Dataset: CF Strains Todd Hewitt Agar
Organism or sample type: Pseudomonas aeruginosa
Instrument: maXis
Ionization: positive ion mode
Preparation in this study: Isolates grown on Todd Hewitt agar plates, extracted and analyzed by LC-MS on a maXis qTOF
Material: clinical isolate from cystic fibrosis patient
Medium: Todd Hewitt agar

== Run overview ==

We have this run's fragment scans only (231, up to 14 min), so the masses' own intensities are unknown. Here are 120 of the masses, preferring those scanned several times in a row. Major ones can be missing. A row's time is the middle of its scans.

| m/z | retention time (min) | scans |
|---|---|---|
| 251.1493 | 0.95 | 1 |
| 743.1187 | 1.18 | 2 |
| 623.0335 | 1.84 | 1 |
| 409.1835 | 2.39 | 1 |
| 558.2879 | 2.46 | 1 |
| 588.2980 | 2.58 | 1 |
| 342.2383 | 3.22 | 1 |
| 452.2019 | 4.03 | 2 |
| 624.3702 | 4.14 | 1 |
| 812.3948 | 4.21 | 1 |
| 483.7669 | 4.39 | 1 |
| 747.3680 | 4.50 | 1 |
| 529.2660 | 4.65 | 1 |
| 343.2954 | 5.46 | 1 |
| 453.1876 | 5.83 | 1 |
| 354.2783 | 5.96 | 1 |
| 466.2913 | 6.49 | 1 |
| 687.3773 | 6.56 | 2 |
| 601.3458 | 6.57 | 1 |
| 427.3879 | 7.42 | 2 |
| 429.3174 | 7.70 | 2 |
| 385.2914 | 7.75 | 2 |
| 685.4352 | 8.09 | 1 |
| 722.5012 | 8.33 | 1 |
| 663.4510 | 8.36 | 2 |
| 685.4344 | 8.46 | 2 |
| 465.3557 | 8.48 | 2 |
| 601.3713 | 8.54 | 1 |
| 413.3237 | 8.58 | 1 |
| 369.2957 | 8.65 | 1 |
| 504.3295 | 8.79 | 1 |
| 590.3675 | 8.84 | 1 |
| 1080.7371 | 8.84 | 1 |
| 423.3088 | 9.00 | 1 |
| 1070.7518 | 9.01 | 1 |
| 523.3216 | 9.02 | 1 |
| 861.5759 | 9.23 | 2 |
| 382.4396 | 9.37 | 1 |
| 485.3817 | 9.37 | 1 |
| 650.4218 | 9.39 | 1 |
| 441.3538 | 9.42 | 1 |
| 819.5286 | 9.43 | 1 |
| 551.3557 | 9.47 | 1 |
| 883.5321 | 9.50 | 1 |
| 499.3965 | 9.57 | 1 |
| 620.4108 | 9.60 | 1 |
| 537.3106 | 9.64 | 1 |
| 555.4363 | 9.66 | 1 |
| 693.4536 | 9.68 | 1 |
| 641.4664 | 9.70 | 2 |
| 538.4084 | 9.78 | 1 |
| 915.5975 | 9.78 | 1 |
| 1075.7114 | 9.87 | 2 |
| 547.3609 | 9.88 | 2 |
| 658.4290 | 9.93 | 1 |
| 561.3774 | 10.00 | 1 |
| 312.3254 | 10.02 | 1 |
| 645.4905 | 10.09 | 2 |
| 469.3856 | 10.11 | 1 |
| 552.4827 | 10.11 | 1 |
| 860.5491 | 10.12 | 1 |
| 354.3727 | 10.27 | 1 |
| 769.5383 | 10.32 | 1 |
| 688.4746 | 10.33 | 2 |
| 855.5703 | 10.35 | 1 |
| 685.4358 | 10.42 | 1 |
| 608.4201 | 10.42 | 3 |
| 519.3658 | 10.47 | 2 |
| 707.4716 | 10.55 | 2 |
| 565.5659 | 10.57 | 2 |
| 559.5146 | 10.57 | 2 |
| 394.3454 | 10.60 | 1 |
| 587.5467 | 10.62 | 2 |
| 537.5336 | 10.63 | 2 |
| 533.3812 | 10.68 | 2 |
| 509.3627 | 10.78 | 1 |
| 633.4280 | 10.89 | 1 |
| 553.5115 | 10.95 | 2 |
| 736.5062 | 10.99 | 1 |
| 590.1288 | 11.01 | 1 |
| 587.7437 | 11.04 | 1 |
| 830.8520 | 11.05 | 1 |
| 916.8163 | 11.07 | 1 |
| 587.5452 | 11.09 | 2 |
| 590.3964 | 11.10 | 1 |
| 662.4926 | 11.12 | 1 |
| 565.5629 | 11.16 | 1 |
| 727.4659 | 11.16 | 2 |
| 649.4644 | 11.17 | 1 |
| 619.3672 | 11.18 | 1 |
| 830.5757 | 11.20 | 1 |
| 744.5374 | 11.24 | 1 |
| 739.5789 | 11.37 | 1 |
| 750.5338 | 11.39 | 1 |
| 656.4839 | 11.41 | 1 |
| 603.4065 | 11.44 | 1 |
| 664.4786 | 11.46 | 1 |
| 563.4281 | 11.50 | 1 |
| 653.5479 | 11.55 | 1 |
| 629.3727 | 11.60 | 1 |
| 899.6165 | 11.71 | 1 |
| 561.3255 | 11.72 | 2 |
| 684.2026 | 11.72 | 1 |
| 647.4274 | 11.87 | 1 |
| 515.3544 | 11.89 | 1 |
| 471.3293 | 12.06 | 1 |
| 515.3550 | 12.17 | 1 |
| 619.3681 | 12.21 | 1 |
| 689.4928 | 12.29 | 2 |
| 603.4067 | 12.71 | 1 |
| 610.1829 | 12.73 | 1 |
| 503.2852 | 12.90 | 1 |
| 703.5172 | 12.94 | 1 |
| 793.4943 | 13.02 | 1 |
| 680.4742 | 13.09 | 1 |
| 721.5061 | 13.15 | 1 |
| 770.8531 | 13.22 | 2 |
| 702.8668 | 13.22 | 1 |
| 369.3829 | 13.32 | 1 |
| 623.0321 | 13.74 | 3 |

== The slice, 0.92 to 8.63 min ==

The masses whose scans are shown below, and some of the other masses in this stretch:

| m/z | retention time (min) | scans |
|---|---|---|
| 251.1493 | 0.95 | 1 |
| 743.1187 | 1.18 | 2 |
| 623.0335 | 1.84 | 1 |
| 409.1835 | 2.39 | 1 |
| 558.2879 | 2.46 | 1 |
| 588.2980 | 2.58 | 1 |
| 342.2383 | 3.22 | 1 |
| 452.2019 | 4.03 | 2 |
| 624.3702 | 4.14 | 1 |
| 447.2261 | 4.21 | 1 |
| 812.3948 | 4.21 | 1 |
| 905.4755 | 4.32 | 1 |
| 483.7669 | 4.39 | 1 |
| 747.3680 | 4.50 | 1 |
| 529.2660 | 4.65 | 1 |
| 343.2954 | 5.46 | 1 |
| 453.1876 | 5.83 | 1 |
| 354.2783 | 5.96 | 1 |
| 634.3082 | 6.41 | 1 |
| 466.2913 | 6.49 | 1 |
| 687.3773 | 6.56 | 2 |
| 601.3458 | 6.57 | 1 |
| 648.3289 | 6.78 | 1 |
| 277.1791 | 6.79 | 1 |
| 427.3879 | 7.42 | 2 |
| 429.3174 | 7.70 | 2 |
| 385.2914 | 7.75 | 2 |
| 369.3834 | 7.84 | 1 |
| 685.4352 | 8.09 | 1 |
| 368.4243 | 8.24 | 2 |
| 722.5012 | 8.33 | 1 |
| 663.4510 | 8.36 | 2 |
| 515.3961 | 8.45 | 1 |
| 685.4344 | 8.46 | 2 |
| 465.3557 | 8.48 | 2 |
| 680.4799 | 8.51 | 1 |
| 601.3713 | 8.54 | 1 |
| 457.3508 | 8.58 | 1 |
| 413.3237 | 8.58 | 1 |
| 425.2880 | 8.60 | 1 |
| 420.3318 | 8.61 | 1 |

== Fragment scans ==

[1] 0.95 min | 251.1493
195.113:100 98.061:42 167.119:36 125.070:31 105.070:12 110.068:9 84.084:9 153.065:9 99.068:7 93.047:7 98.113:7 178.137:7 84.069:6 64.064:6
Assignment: Ion formula probably C12H19N4O2+.
Peaks:
  195.113 C10H15N2O2+ loss of C2H4N2
  153.065 C7H9N2O2+ loss of C5H10N2
  125.070 C6H9N2O+
  105.070 C8H9+
  98.061 C5H8NO+

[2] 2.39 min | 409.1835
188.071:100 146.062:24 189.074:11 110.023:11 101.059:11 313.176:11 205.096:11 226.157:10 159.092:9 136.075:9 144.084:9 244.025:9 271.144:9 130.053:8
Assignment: Likely formula C22H24N4O4 ([M+H]+, ion C22H25N4O4+). This scan alone may not settle the call.
Peaks:
  313.176 C20H25O3+ loss of C2N4O
  271.144 C16H19N2O2+
  226.157 C16H20N+
  205.096 C11H13N2O2+
  188.071 C11H10NO2+
  159.092 C10H11N2+
  136.075 C8H10NO+
  110.023 C5H4NO2+
  101.059 C5H9O2+

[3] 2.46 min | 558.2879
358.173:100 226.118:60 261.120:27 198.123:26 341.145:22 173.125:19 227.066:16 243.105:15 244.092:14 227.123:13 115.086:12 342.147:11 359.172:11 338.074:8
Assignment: Ion formula probably C23H40N7O9+.
Candidates for C23H39N7O9 [M+H]+, with the chance of each:
  15% CC(C)CC(NC(=O)C(N)CO)C(=O)N1CCCC1C(=O)NC(CCC(N)=O)C(=O)NC(CC(N)=O)C(=O)O
  3% CC(C)C(N)C(=O)NC(C(=O)N1CCCC1C(=O)NC(CCC(N)=O)C(=O)NCC(=O)NCC(=O)O)C(C)O (in silico)
  82% other
Peaks:
  358.173 C14H24N5O6+
  342.147 C11H24N3O9+
  341.145 C14H21N4O6+
  226.118 C10H16N3O3+
  198.123 C9H16N3O2+
  115.086 C5H11N2O+

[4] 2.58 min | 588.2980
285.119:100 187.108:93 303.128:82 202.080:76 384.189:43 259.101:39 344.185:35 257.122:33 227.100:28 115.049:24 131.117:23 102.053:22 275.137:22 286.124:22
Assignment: Likely formula C24H41N7O10 ([M+H]+, ion C24H42N7O10+). Likely class: Carboxylic acids and derivatives. This scan alone may not settle the call.
Peaks:
  187.108 C8H15N2O3+
  131.117 C6H15N2O+

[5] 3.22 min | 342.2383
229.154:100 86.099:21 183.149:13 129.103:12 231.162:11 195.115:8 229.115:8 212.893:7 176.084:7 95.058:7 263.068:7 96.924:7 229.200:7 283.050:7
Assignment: Likely formula C17H31N3O4 ([M+H]+, ion C17H32N3O4+).
Candidates for C17H31N3O4 [M+H]+, with the chance of each:
  20% diprotin A, CCC(C)C(N)C(=O)N1CCCC1C(=O)NC(C(=O)O)C(C)CC
  80% other
Peaks:
  229.154 C11H21N2O3+
  195.115 C15H15+
  183.149 C10H19N2O+
  129.103 C6H13N2O+

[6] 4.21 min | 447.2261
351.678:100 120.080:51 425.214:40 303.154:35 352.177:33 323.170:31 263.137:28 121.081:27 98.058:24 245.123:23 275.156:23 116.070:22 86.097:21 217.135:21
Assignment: Low-mass fragments fit 116.070 C5H10NO2+, 86.097 C5H12N+. Possible markers: 86.097 (leucine or isoleucine immonium). No confident formula. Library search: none.

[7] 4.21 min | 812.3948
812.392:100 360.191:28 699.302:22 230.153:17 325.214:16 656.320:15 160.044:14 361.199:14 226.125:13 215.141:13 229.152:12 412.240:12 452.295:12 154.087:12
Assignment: Ion formula probably C41H55N7NaO9+. Another ion of the same compound would help confirm this.
Peaks:
  812.392 C41H55N7NaO9+ (precursor)
  230.153 C15H20NO+
  154.087 C8H12NO2+

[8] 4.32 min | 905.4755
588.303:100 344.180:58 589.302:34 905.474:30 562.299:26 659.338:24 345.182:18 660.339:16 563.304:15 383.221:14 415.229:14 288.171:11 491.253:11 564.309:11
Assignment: Tentatively CC(NC(=O)C(NC(=O)C(N)Cc1ccccc1)C(C)C)C(=O)N1CCCC1C(=O)NC(Cc1ccccc1)C(=O)N1CCCC1C(=O)NC(CCC(=O)O)C(=O)NC(C(=O)O)C(C)C or a related isomer (C46H64N8O11, [M+H]+).

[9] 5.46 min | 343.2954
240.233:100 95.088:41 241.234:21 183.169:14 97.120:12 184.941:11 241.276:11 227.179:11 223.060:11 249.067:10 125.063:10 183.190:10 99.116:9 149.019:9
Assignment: Ion formula C19H39N2O3+; adduct and structure open. Much of the strong signal is not assigned to this ion.

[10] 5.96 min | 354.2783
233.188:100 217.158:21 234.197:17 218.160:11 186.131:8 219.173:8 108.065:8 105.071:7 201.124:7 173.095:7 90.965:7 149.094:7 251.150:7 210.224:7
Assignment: Ion formula probably C24H36NO+.
Peaks:
  233.188 C16H25O+
  219.173 C15H23O+
  217.158 C15H21O+
  173.095 C12H13O+

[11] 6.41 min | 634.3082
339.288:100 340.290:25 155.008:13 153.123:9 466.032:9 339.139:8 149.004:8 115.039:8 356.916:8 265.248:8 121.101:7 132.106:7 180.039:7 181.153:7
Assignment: Low-mass fragments fit 121.101 C9H13+, 115.039 C5H7O3+. No confident formula. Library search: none.

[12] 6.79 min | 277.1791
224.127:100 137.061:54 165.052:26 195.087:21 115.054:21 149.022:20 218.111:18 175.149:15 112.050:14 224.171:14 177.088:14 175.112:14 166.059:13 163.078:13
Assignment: Low-mass fragments fit 115.054 C9H7+. No confident formula. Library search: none.

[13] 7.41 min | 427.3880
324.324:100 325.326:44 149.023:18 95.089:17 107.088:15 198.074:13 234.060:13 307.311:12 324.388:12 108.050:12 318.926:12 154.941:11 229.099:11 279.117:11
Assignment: Likely formula C25H50N2O3 ([M+H]+, ion C25H51N2O3+). Much of the strong signal is not assigned to this ion.

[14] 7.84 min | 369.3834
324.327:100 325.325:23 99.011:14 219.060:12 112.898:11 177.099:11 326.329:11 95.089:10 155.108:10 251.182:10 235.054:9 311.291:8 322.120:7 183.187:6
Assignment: Ion formula C23H49N2O+; adduct and structure open. This scan alone may not settle the call.

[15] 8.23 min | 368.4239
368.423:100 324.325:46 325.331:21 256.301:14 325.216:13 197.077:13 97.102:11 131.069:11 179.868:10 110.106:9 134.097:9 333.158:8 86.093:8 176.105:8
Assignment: Ion formula probably C25H54N+.

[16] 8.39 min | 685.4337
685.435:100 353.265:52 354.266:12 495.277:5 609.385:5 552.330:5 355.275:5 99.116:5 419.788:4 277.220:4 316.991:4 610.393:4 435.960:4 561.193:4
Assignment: Ion formula C42H63NaO4P+; adduct and structure open. Another ion of the same compound would help confirm this.

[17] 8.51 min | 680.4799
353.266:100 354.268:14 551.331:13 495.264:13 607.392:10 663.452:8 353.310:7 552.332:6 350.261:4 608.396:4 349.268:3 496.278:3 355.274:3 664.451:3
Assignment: Ion formula probably C42H67NO4P+.

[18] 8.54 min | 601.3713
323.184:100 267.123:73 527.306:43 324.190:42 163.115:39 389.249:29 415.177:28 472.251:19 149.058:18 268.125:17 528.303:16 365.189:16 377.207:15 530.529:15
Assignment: Ion formula probably C35H53O8+. This scan alone may not settle the call. Much of the strong signal is not assigned to this ion.

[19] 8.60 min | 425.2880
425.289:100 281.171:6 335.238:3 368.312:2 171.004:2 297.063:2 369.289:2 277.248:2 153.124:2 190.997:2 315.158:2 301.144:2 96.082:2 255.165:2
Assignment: Ion formula probably C22H42NaO6+. Another ion of the same compound would help confirm this.

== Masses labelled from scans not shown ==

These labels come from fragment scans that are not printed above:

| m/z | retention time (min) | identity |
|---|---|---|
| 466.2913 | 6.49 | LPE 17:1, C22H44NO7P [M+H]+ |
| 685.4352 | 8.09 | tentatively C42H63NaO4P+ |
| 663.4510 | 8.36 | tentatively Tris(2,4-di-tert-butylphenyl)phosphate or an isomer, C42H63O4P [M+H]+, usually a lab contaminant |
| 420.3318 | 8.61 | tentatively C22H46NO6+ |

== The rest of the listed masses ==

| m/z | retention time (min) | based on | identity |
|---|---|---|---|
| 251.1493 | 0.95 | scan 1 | tentatively C12H19N4O2+ |
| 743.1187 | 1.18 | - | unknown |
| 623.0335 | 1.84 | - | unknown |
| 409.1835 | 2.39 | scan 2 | probably C22H24N4O4 [M+H]+ |
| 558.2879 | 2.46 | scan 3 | tentatively C23H40N7O9+ |
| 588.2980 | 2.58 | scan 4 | probably C24H41N7O10 [M+H]+ |
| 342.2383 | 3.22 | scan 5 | probably C17H31N3O4 [M+H]+ |
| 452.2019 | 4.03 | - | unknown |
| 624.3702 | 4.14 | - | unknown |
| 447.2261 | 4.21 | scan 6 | unknown |
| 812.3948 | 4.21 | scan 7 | tentatively C41H55N7NaO9+ |
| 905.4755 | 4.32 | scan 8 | tentatively CC(NC(=O)C(NC(=O)C(N)Cc1ccccc1)C(C)C)C(=O)N1CCCC1C(=O)NC(Cc1ccccc1)C(=O)N1CCCC1C(=O)NC(CCC(=O)O)C(=O)NC(C(=O)O)C(C)C or an isomer, C46H64N8O11 [M+H]+ |
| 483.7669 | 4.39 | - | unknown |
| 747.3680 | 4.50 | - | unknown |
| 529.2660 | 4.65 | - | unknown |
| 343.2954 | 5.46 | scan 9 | probably C19H39N2O3+ (the spectrum may be mixed) |
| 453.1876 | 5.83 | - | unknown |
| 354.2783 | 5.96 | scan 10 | tentatively C24H36NO+ |
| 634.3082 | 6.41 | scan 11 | unknown |
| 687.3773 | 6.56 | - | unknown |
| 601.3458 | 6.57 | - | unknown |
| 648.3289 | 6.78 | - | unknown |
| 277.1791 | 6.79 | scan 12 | unknown |
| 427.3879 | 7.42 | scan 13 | probably C25H50N2O3 [M+H]+ (the spectrum may be mixed) |
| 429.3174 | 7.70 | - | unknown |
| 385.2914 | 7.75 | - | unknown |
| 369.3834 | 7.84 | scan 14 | probably C23H49N2O+ |
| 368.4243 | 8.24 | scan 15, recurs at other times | tentatively C25H54N+ (perhaps background, or a peak's tail) |
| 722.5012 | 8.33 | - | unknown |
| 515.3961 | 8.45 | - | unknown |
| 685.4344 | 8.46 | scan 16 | probably C42H63NaO4P+ |
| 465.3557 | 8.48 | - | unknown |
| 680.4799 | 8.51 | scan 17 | tentatively C42H67NO4P+ |
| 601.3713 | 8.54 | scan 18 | tentatively C35H53O8+ (the spectrum may be mixed) |
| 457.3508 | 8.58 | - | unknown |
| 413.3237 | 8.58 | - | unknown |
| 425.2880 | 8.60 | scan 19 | tentatively C22H42NaO6+ |